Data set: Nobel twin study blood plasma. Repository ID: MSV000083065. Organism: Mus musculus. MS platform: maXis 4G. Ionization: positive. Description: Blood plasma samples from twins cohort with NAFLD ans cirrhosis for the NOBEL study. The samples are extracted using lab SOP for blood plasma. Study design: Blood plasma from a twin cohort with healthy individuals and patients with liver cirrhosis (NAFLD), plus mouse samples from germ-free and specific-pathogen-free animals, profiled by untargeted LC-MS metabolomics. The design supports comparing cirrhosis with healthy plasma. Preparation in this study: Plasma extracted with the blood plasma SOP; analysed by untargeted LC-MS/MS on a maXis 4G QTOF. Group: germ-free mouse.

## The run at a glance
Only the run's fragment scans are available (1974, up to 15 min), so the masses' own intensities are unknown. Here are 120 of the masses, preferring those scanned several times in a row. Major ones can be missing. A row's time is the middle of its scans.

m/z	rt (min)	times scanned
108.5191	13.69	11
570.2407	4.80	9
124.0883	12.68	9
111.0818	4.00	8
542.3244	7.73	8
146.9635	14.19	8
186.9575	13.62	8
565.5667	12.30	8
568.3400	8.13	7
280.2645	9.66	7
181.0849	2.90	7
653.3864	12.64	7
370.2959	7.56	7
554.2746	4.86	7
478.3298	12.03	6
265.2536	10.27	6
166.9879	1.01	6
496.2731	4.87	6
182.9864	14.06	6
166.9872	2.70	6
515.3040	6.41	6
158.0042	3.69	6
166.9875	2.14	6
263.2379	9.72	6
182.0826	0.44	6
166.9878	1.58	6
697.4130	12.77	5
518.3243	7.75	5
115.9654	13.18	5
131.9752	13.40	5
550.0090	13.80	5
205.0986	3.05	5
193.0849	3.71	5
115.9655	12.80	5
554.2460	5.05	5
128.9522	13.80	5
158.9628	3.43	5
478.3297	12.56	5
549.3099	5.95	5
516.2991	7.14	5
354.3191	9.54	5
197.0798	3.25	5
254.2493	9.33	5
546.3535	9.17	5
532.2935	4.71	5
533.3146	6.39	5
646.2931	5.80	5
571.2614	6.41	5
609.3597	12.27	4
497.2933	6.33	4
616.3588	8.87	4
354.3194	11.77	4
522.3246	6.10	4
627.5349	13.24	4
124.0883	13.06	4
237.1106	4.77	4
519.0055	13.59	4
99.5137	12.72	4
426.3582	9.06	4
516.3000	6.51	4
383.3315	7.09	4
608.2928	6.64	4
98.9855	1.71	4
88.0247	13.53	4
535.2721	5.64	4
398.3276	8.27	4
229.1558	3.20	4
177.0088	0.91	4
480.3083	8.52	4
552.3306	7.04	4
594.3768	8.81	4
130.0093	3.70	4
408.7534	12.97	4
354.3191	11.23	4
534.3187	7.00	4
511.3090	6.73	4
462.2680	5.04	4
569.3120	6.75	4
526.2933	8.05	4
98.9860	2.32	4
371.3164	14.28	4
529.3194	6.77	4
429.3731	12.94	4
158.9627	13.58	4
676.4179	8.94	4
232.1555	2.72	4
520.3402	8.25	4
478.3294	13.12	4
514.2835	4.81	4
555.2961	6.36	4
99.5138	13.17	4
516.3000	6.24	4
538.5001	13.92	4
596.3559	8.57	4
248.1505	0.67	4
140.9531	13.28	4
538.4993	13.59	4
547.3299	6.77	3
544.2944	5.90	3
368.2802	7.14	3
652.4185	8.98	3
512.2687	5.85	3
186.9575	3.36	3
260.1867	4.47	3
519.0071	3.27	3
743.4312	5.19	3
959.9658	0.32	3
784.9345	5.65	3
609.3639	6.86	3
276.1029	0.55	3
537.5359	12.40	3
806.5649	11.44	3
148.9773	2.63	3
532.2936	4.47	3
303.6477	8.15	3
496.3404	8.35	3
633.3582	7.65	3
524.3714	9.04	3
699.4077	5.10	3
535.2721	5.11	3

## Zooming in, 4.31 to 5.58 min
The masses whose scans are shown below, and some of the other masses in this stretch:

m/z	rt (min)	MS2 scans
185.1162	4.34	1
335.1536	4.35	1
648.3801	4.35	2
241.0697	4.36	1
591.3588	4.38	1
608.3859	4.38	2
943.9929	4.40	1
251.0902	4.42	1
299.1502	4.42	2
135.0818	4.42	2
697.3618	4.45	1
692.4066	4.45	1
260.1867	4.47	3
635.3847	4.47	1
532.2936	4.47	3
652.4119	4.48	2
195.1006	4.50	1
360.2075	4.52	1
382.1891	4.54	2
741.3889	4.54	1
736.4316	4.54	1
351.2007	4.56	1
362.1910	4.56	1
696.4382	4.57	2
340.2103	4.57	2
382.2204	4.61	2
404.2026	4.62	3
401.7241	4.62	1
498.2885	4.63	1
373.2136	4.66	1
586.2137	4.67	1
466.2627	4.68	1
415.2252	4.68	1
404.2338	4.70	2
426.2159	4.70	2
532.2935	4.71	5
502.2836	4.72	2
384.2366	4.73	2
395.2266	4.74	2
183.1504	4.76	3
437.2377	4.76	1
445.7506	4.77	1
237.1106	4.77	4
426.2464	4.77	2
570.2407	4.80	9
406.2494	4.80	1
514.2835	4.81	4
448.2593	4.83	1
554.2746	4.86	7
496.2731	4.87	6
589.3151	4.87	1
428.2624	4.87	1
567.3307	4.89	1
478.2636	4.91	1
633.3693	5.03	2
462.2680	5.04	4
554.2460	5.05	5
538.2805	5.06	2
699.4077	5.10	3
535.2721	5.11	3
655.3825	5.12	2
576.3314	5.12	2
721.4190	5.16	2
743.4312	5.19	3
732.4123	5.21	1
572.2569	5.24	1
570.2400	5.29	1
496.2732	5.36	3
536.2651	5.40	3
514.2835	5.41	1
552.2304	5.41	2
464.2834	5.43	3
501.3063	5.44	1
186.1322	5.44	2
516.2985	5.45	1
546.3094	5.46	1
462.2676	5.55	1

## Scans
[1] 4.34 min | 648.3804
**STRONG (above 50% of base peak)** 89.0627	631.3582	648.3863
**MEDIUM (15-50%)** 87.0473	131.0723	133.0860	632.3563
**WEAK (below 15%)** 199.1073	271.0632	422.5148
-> Tentative composition C28H58NO15+. Estimated probability 0.80.
Fragment ions:
- m/z 133.0860 C6H13O3+
- m/z 271.0632 C15H11O5+
- m/z 631.3582 C28H55O15+ (NH3 lost)
- m/z 632.3563 C27H54NO15+ (CH4 lost)
- m/z 648.3863 C28H58NO15+ precursor

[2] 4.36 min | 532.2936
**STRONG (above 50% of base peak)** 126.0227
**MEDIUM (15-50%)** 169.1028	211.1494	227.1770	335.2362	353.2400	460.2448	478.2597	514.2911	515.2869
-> Tentative composition C26H46NO8S+. Estimated probability 0.90.
Possible structures for C26H45NO8S [M+H]+ (probability):
- CC(CCC(=O)NCCS(=O)(=O)O)C1CCC2(O)C3C(O)CC4CC(O)CC(O)C4(C)C3CCC12C 26%
- CCC12CCC(O)CC1C(O)C(O)C1C3CCC(C(C)CCC(=O)NCCS(=O)(=O)O)C3C(O)CC12 11%
- CC(CCC(=O)NCCS(=O)(=O)O)C1CCC2C3C(O)CC4C(O)C(O)CCC4(C)C3CC(O)C12C 9%
- not listed 54%
Fragment ions:
- m/z 126.0227 C2H8NO3S+
- m/z 169.1028 C13H13+
- m/z 211.1494 C16H19+
- m/z 353.2400 C20H35NO2S+•

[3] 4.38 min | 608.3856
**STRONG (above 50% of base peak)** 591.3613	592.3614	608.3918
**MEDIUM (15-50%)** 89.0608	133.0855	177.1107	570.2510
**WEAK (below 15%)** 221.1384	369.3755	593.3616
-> Best structure, with high confidence: HO-PEG13-OH, OCCOCCOCCOCCOCCOCCOCCOCCOCCOCCOCCOCCOCCO (C26H54O14, [M+NH4]+). Estimated probability 1.00.
Possible structures for C26H54O14 [M+NH4]+ (probability):
- HO-PEG13-OH, OCCOCCOCCOCCOCCOCCOCCOCCOCCOCCOCCOCCOCCO 100%
- not listed 0%
Fragment ions:
- m/z 89.0608 C4H9O2+
- m/z 221.1384 C10H21O5+
- m/z 369.3755 C24H49O2+
- m/z 591.3613 C26H55O14+ (NH3 lost)
- m/z 608.3918 C26H58NO14+ precursor

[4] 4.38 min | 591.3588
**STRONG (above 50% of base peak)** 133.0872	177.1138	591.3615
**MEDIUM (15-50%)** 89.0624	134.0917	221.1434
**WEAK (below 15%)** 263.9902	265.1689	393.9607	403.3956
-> Appears at about the same time as scan 3, and together they fit one molecule, C26H54O14, as [M+NH4]+ there and [M+H]+ here. [M+H]+ of C26H54O14, probably HO-PEG13-OH, OCCOCCOCCOCCOCCOCCOCCOCCOCCOCCOCCOCCOCCO. Estimated probability 0.83.
Possible structures for C26H54O14 [M+H]+ (probability):
- HO-PEG13-OH, OCCOCCOCCOCCOCCOCCOCCOCCOCCOCCOCCOCCOCCO 83%
- not listed 17%
Fragment ions:
- m/z 133.0872 C6H13O3+
- m/z 177.1138 C8H17O4+
- m/z 591.3615 C26H55O14+ precursor

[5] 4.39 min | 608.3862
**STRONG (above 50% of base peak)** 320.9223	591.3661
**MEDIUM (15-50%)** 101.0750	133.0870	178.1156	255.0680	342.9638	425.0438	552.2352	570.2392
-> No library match. Formula: undetermined. Low-mass fragments fit 133.0870 C6H13O3+.

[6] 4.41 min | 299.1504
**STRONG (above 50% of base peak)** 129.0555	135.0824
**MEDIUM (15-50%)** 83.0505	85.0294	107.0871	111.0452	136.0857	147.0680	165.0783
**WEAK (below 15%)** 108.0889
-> Tentative composition C15H23O6+. This scan alone may not settle the call. Some main peaks are unassigned, so the spectrum may be mixed.

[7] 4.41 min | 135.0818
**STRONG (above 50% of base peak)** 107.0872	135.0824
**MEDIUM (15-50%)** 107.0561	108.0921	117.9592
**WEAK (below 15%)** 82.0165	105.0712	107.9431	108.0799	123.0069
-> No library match. Formula: undetermined. Neutral losses: CO to 107.0872, CH2O to 105.0712. Low-mass fragments fit 105.0712 C8H9+.

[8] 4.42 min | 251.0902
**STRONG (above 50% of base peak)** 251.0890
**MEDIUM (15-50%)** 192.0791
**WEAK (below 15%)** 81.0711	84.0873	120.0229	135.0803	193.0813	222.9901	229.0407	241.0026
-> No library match. Formula: undetermined. Low-mass fragments fit 81.0711 C6H9+.

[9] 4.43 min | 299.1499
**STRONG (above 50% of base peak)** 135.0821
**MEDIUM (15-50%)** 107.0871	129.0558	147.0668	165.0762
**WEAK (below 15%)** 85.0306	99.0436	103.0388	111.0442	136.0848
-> C15H23O6+; most likely C15H22O6 as [M+H]+. No structure assigned. Estimated probability 0.95.
Possible structures for C15H22O6 [M+H]+ (probability):
- Cc1ccc(C2OCC(O)C(C(O)C(O)CO)O2)cc1C 17%
- Cc1ccc(C2OC(CO)C(O)C(C(O)CO)O2)cc1C 8%
- Cc1ccc(C2OCC(O)C(C(O)C(O)CO)O2)c(C)c1 6%
- not listed 69%
Fragment ions:
- m/z 103.0388 C4H7O3+
- m/z 107.0871 C8H11+
- m/z 111.0442 C6H7O2+
- m/z 129.0558 C6H9O3+
- m/z 135.0821 C9H11O+
- m/z 147.0668 C6H11O4+
- m/z 165.0762 C6H13O5+

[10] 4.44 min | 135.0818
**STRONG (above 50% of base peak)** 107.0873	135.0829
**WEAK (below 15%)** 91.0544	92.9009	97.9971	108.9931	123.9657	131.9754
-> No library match. Formula: undetermined. Neutral losses: CO to 107.0873. Low-mass fragments fit 91.0544 C7H7+.

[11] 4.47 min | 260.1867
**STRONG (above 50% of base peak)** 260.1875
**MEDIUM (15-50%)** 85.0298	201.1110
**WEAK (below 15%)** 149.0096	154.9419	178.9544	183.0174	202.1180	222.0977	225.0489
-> Tentative composition C13H26NO4+. Estimated probability 0.59.
Fragment ions:
- m/z 85.0298 C4H5O2+
- m/z 260.1875 C13H26NO4+ precursor

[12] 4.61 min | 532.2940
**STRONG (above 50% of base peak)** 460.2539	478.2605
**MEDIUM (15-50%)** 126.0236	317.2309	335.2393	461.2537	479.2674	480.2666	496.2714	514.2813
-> C26H46NO8S+; most likely C26H45NO8S as [M+H]+. No structure assigned. Estimated probability 0.97. Class: Steroids and steroid derivatives.
Fragment ions:
- m/z 126.0236 C2H8NO3S+
- m/z 317.2309 C21H33S+
- m/z 335.2393 C24H31O+
- m/z 460.2539 C26H38NO4S+
- m/z 479.2674 C23H43O8S+ (C3H3N lost)

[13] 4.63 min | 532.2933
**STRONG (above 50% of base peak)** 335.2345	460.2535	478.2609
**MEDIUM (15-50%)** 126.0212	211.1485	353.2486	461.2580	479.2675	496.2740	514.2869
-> C26H46NO8S+; most likely C26H45NO8S as [M+H]+. No structure assigned. Estimated probability 0.96. Class: Steroids and steroid derivatives.
Fragment ions:
- m/z 211.1485 C16H19+
- m/z 353.2486 C24H33O2+
- m/z 460.2535 C26H38NO4S+
- m/z 479.2675 C23H43O8S+ (C3H3N lost)
- m/z 496.2740 C26H42NO6S+ (2 H2O lost)
- m/z 514.2869 C26H44NO7S+ (H2O lost)

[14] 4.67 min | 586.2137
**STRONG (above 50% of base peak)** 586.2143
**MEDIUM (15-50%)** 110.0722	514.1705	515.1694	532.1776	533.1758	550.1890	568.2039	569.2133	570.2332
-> Best formula C30H29FN7O3P as [M+H]+; not identified further.
Fragment ions:
- m/z 515.1694 C28H25FN4O3P+ (C2H5N3 lost)
- m/z 550.1890 C30H27N6O3P+•
- m/z 586.2143 C30H30FN7O3P+ precursor

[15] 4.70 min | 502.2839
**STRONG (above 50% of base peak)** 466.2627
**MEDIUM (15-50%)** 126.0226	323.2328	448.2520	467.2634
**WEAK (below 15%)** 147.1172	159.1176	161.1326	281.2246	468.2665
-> C25H44NO7S+; most likely C25H43NO7S as [M+H]+. No structure assigned. Estimated probability 0.95.
Possible structures for C25H43NO7S [M+H]+ (probability):
- CC(CC(=O)NCCS(=O)(=O)O)C1CCC2C3C(O)C(O)C4CC(O)CCC4(C)C3CCC12C (in silico) 14%
- CC(CC(=O)NCCS(=O)(=O)O)C1CCC2C3C(O)CC4CC(O)CCC4(C)C3CC(O)C12C 6%
- not listed 80%
Fragment ions:
- m/z 126.0226 C2H8NO3S+
- m/z 147.1172 C11H15+
- m/z 159.1176 C12H15+
- m/z 161.1326 C12H17+
- m/z 466.2627 C25H40NO5S+ (2 H2O lost)

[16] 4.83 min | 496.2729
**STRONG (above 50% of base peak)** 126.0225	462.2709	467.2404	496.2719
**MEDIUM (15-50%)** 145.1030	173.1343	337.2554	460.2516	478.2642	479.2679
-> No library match. Formula: undetermined. Neutral losses: H2O to 478.2642. Low-mass fragments fit 173.1343 C13H17+, 145.1030 C11H13+.

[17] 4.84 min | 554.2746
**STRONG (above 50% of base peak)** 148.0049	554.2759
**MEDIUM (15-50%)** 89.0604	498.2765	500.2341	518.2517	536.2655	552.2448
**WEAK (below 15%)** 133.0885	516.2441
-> Ion formula C26H45NNaO8S+; adduct and structure open. Estimated probability 0.96.
Fragment ions:
- m/z 89.0604 C4H9O2+
- m/z 133.0885 C9H11N+•
- m/z 148.0049 C2H7NNaO3S+
- m/z 536.2655 C26H43NNaO7S+ (H2O lost)
- m/z 554.2759 C26H45NNaO8S+ precursor

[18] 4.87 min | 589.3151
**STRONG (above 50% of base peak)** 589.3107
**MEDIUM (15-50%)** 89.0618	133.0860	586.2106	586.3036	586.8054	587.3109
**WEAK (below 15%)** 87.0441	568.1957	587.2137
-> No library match. Formula: undetermined. Low-mass fragments fit 87.0441 C4H7O2+.

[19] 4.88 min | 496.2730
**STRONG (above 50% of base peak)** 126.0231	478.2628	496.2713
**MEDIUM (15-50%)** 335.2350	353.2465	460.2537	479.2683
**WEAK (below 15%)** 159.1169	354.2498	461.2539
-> [M+H]+ of C26H41NO6S; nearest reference CC(CCC(=O)NCCS(=O)(=O)O)C1CCC2C3C=CC4CC(=O)CCC4(C)C3CC(O)C12C, or a close isomer.
Fragment ions:
- m/z 126.0231 C2H8NO3S+
- m/z 159.1169 C12H15+
- m/z 460.2537 C26H38NO4S+ (2 H2O lost)
- m/z 478.2628 C26H40NO5S+ (H2O lost)
- m/z 496.2713 C26H42NO6S+ precursor

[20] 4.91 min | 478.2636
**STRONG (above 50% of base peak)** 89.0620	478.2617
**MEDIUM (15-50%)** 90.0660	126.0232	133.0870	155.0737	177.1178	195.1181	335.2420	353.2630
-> Tentative composition C26H40NO5S+. This ion alone may not settle the call.

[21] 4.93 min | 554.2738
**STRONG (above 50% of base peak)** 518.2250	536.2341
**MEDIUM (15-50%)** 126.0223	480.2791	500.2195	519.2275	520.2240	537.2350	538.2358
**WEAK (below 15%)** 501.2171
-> Ion formula C26H45NNaO8S+; adduct and structure open. This scan alone may not settle the call.

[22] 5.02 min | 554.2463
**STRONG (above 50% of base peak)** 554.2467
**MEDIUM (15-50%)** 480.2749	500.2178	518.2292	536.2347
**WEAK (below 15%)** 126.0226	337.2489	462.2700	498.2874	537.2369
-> C27H34FN7O3P+ fits the precursor's mass; [M+H]+ of C27H33FN7O3P. Structure not assigned.

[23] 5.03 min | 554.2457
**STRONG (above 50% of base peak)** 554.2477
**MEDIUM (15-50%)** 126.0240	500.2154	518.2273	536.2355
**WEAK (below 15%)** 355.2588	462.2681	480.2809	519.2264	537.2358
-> Ion C26H33FN9O2S+; neutral C26H32FN9O2S, RDBE 15; structure open.
Fragment ions:
- m/z 126.0240 C5H3FN2O+•
- m/z 462.2681 C25H31FN8+•
- m/z 480.2809 C25H33FN8O+•
- m/z 518.2273 C26H29FN9S+ (2 H2O lost)
- m/z 536.2355 C26H31FN9OS+ (H2O lost)
- m/z 554.2477 C26H33FN9O2S+ precursor

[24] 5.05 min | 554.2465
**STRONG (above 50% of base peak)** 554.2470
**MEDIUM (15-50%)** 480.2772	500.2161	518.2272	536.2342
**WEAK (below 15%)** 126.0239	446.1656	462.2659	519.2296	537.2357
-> Formula C27H33FN7O3P ([M+H]+), rings plus double bonds: 15. No structure assigned.

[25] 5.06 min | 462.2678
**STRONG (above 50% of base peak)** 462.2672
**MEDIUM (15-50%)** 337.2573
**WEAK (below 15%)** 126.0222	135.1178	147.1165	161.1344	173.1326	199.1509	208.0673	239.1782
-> Ion formula C26H40NO4S+; adduct and structure open. Estimated probability 0.97.
Fragment ions:
- m/z 126.0222 C2H8NO3S+
- m/z 135.1178 C10H15+
- m/z 161.1344 C12H17+
- m/z 173.1326 C13H17+
- m/z 337.2573 C21H37OS+
- m/z 462.2672 C26H40NO4S+ precursor

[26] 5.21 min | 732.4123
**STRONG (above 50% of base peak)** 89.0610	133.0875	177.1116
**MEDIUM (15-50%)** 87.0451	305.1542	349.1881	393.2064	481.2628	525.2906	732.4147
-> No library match. Formula: undetermined. Low-mass fragments fit 133.0875 C6H13O3+, 89.0610 C4H9O2+, 87.0451 C4H7O2+.

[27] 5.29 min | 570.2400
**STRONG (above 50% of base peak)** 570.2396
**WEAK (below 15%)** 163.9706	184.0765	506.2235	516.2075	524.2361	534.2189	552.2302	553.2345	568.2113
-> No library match. Formula: undetermined. Neutral losses: H2O to 552.2302, CH2O2 to 524.2361.

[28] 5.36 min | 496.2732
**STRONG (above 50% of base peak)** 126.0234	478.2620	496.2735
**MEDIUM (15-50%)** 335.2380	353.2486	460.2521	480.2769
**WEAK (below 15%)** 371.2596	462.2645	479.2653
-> C26H42NO6S+; most likely C26H41NO6S as [M+H]+. No structure assigned. Estimated probability 0.92.
Possible structures for C26H41NO6S [M+H]+ (probability):
- CC(CCC(=O)NCCS(=O)(=O)O)C1CCC2C3CCC4CC(=O)CCC4(C)C3=CC(O)C12C (in silico) 10%
- CC(CCC(=O)NCCS(=O)(=O)O)C1CCC2C3C(=O)C=C4CC(O)CCC4(C)C3CCC12C (in silico) 4%
- CC(CCC(=O)NCCS(=O)(=O)O)C1CCC2C3=C(C(=O)CC21C)C1(C)CCC(O)CC1CC3 (in silico) 4%
- not listed 82%
Fragment ions:
- m/z 126.0234 C2H8NO3S+
- m/z 335.2380 C24H31O+
- m/z 353.2486 C24H33O2+
- m/z 371.2596 C24H35O3+
- m/z 460.2521 C26H38NO4S+ (2 H2O lost)
- m/z 496.2735 C26H42NO6S+ precursor

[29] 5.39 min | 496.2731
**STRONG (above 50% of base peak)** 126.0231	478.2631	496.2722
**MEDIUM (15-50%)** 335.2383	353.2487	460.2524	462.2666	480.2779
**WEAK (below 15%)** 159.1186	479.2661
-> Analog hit: taurohyocholic acid | CC(CCC(=O)NCCS(=O)(=O)O)C1CCC2C3C(O)C(O)C4CC(O)CCC4(C)C3CCC12C | [M+H-H2O]+ | delta -2.0157 | -H2. 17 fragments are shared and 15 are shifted. Ion formula C26H42NO6S+. The link is tentative.
Fragment ions:
- m/z 126.0231 C2H8NO3S+
- m/z 159.1186 C12H15+
- m/z 335.2383 C24H31O+
- m/z 353.2487 C24H33O2+
- m/z 460.2524 C26H38NO4S+ (2 H2O lost)
- m/z 478.2631 C26H40NO5S+ (H2O lost)
- m/z 496.2722 C26H42NO6S+ precursor

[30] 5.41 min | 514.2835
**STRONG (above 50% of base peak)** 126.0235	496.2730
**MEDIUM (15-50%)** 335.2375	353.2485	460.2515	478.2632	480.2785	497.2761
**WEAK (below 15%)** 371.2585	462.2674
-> C26H44NO7S+; most likely C26H43NO7S as [M+H]+. No structure assigned. Estimated probability 0.86. Class: Steroids and steroid derivatives.
Possible structures for C26H43NO7S [M+H]+ (probability):
- CC(CCC(=O)NCCS(=O)(=O)O)C1CCC2C3C(=O)C(O)C4CC(O)CCC4(C)C3CCC12C (in silico) 11%
- 7-oxo-taurodeoxycholate, CC(CCC(=O)NCCS(=O)(=O)O)C1CCC2C3C(=O)CC4CC(O)CCC4(C)C3CC(O)C12C 9%
- not listed 80%
Fragment ions:
- m/z 126.0235 C2H8NO3S+
- m/z 335.2375 C24H31O+
- m/z 353.2485 C24H33O2+
- m/z 371.2585 C24H35O3+
- m/z 478.2632 C26H40NO5S+ (2 H2O lost)
- m/z 496.2730 C26H42NO6S+ (H2O lost)

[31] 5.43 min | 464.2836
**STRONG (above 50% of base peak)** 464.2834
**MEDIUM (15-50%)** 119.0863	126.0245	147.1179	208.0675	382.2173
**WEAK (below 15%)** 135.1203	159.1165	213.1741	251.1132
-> Ion formula C26H42NO4S+; adduct and structure open. This scan alone may not settle the call.

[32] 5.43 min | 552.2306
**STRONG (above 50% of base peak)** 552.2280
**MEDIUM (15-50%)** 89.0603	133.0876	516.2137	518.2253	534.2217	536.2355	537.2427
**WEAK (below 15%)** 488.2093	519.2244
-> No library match. Formula: undetermined. Neutral losses: H2O to 534.2217, 2 H2O to 516.2137. Low-mass fragments fit 133.0876 C6H13O3+, 89.0603 C4H9O2+.

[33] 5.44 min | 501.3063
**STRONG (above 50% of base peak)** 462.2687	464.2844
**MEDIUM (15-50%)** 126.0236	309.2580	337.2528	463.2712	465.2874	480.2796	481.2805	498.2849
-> Tentative composition C26H45O9+. Some main peaks are unassigned, so the spectrum may be mixed.

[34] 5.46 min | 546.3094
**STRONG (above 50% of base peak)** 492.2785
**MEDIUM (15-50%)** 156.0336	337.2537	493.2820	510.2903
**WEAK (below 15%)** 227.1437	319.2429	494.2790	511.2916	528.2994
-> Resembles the [M+H]+ spectrum of a known compound (CC(CCC(=O)NC(CS(=O)(=O)O)C(=O)O)C1CCC2C3C(O)CC4CC(O)CCC4(C)C3CC(O)C12C, m/z 560.2888); the precursor differs by +H2 -O. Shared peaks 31, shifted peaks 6. Likely C27H47NO8S, observed as [M+H]+. Suggests a carbonyl reduced to CH2. The link is tentative.
Fragment ions:
- m/z 156.0336 C3H10NO4S+
- m/z 227.1437 C16H19O+
- m/z 319.2429 C24H31+
- m/z 337.2537 C24H33O+
- m/z 494.2790 C23H44NO8S+ (C4H4 lost)
- m/z 510.2903 C27H44NO6S+ (2 H2O lost)

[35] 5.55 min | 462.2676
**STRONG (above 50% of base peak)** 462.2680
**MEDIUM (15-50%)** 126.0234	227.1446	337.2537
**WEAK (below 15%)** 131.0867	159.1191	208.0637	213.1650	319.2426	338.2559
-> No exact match. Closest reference: Taurodeoxycholic acid, CC(CCC(=O)NCCS(=O)(=O)O)C1CCC2C3CCC4CC(O)CCC4(C)C3CC(O)C12C ([M+H-2H2O]+ 464.2829), shifted by -2.0157 (-H2). (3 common, 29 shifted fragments) Ion formula C26H40NO4S+. Treat the relationship as a lead only.
Fragment ions:
- m/z 126.0234 C2H8NO3S+
- m/z 131.0867 C10H11+
- m/z 213.1650 C16H21+
- m/z 227.1446 C16H19O+
- m/z 319.2426 C24H31+
- m/z 337.2537 C24H33O+
- m/z 462.2680 C26H40NO4S+ precursor

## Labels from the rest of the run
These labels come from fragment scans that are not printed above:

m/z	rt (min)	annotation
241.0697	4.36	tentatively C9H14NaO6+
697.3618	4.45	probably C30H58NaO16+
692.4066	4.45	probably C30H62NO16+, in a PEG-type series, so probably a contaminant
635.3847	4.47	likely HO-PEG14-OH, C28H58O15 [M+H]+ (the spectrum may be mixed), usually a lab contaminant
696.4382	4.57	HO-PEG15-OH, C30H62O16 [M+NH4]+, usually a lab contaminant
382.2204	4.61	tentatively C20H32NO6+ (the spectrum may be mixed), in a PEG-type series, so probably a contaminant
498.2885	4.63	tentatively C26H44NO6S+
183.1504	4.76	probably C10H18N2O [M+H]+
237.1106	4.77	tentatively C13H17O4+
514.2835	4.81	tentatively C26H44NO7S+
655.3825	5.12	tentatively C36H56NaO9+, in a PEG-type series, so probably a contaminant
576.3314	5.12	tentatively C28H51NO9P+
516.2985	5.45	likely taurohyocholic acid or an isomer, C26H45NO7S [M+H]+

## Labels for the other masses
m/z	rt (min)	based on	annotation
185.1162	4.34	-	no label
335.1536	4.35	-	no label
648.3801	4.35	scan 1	tentatively C28H58NO15+, in a PEG-type series, so probably a contaminant
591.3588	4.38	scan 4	likely HO-PEG13-OH, C26H54O14 [M+H]+, usually a lab contaminant
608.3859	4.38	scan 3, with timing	probably [M+NH4]+ of the molecule that gives 591.3588 (likely HO-PEG13-OH), usually a lab contaminant
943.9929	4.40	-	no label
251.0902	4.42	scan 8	no label
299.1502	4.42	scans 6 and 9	probably C15H22O6 [M+H]+
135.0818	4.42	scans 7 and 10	no label
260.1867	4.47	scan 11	tentatively C13H26NO4+
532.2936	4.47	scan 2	tentatively C26H46NO8S+
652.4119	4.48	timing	probably [M+NH4]+ of the molecule that gives 635.3847 (likely HO-PEG14-OH), usually a lab contaminant
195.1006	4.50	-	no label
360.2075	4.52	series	probably an ethoxylated polymer, in a series 44.026 Da apart in neutral mass
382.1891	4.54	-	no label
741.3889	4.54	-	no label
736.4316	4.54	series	probably an ethoxylated polymer, in a series 44.026 Da apart in neutral mass
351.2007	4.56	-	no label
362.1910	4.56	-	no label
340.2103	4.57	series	probably an ethoxylated polymer, in a series 44.026 Da apart in neutral mass
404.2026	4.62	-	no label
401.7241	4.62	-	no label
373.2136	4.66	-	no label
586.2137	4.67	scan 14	probably C30H29FN7O3P [M+H]+
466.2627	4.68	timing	probably [M+H-2H2O]+ of the molecule that gives 502.2836 (C25H43NO7S)
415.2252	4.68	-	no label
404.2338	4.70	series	probably an ethoxylated polymer, in a series 44.026 Da apart in neutral mass
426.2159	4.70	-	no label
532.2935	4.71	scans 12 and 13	probably C26H45NO8S [M+H]+
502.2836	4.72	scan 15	probably C25H43NO7S [M+H]+
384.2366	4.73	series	probably an ethoxylated polymer, in a series 44.026 Da apart in neutral mass
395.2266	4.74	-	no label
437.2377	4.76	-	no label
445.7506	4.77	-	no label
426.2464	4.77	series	probably an ethoxylated polymer, in a series 44.026 Da apart in neutral mass
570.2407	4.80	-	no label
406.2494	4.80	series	probably an ethoxylated polymer, in a series 44.026 Da apart in neutral mass
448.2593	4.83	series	probably an ethoxylated polymer, in a series 44.026 Da apart in neutral mass
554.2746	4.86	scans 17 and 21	C26H45NNaO8S+
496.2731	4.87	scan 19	tentatively CC(CCC(=O)NCCS(=O)(=O)O)C1CCC2C3C=CC4CC(=O)CCC4(C)C3CC(O)C12C or an isomer, C26H41NO6S [M+H]+
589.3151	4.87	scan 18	no label
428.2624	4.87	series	probably an ethoxylated polymer, in a series 44.026 Da apart in neutral mass
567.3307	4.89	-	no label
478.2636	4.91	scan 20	tentatively C26H40NO5S+
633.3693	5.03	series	probably an ethoxylated polymer, in a series 44.026 Da apart in neutral mass
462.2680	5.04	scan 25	C26H40NO4S+
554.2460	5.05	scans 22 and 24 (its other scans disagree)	probably C27H33FN7O3P [M+H]+
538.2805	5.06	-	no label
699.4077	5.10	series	probably an ethoxylated polymer, in a series 44.026 Da apart in neutral mass
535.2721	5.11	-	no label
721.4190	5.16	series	probably an ethoxylated polymer, in a series 44.026 Da apart in neutral mass
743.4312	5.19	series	probably an ethoxylated polymer, in a series 44.026 Da apart in neutral mass
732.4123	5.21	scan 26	no label
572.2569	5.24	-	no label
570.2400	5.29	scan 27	no label
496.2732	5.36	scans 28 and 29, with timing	probably [M+H-H2O]+ of the molecule that gives 514.2835 (C26H43NO7S)
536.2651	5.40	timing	probably [M+Na]+ of the molecule that gives 514.2835 (C26H43NO7S)
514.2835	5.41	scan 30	probably C26H43NO7S [M+H]+
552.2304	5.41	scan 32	no label
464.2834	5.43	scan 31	probably C26H42NO4S+
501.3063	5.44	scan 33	tentatively C26H45O9+ (the spectrum may be mixed)
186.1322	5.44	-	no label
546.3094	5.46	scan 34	probably C27H47NO8S [M+H]+
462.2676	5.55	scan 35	C26H40NO4S+

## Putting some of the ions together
- At 4.38 min, 2 masses probably come from one molecule, likely HO-PEG13-OH (C26H54O14), usually a lab contaminant: 591.3588 [M+H]+ and 608.3859 [M+NH4]+.
- At 4.47 min, 2 masses probably come from one molecule, likely HO-PEG14-OH (C28H58O15), usually a lab contaminant: 635.3847 [M+H]+ and 652.4119 [M+NH4]+.
- At 4.72 min, 2 masses probably come from one molecule, C25H43NO7S: 502.2836 [M+H]+ and 466.2627 [M+H-2H2O]+.
- At 5.41 min, 3 masses probably come from one molecule, C26H43NO7S: 514.2835 [M+H]+, 536.2651 [M+Na]+ and 496.2732 [M+H-H2O]+.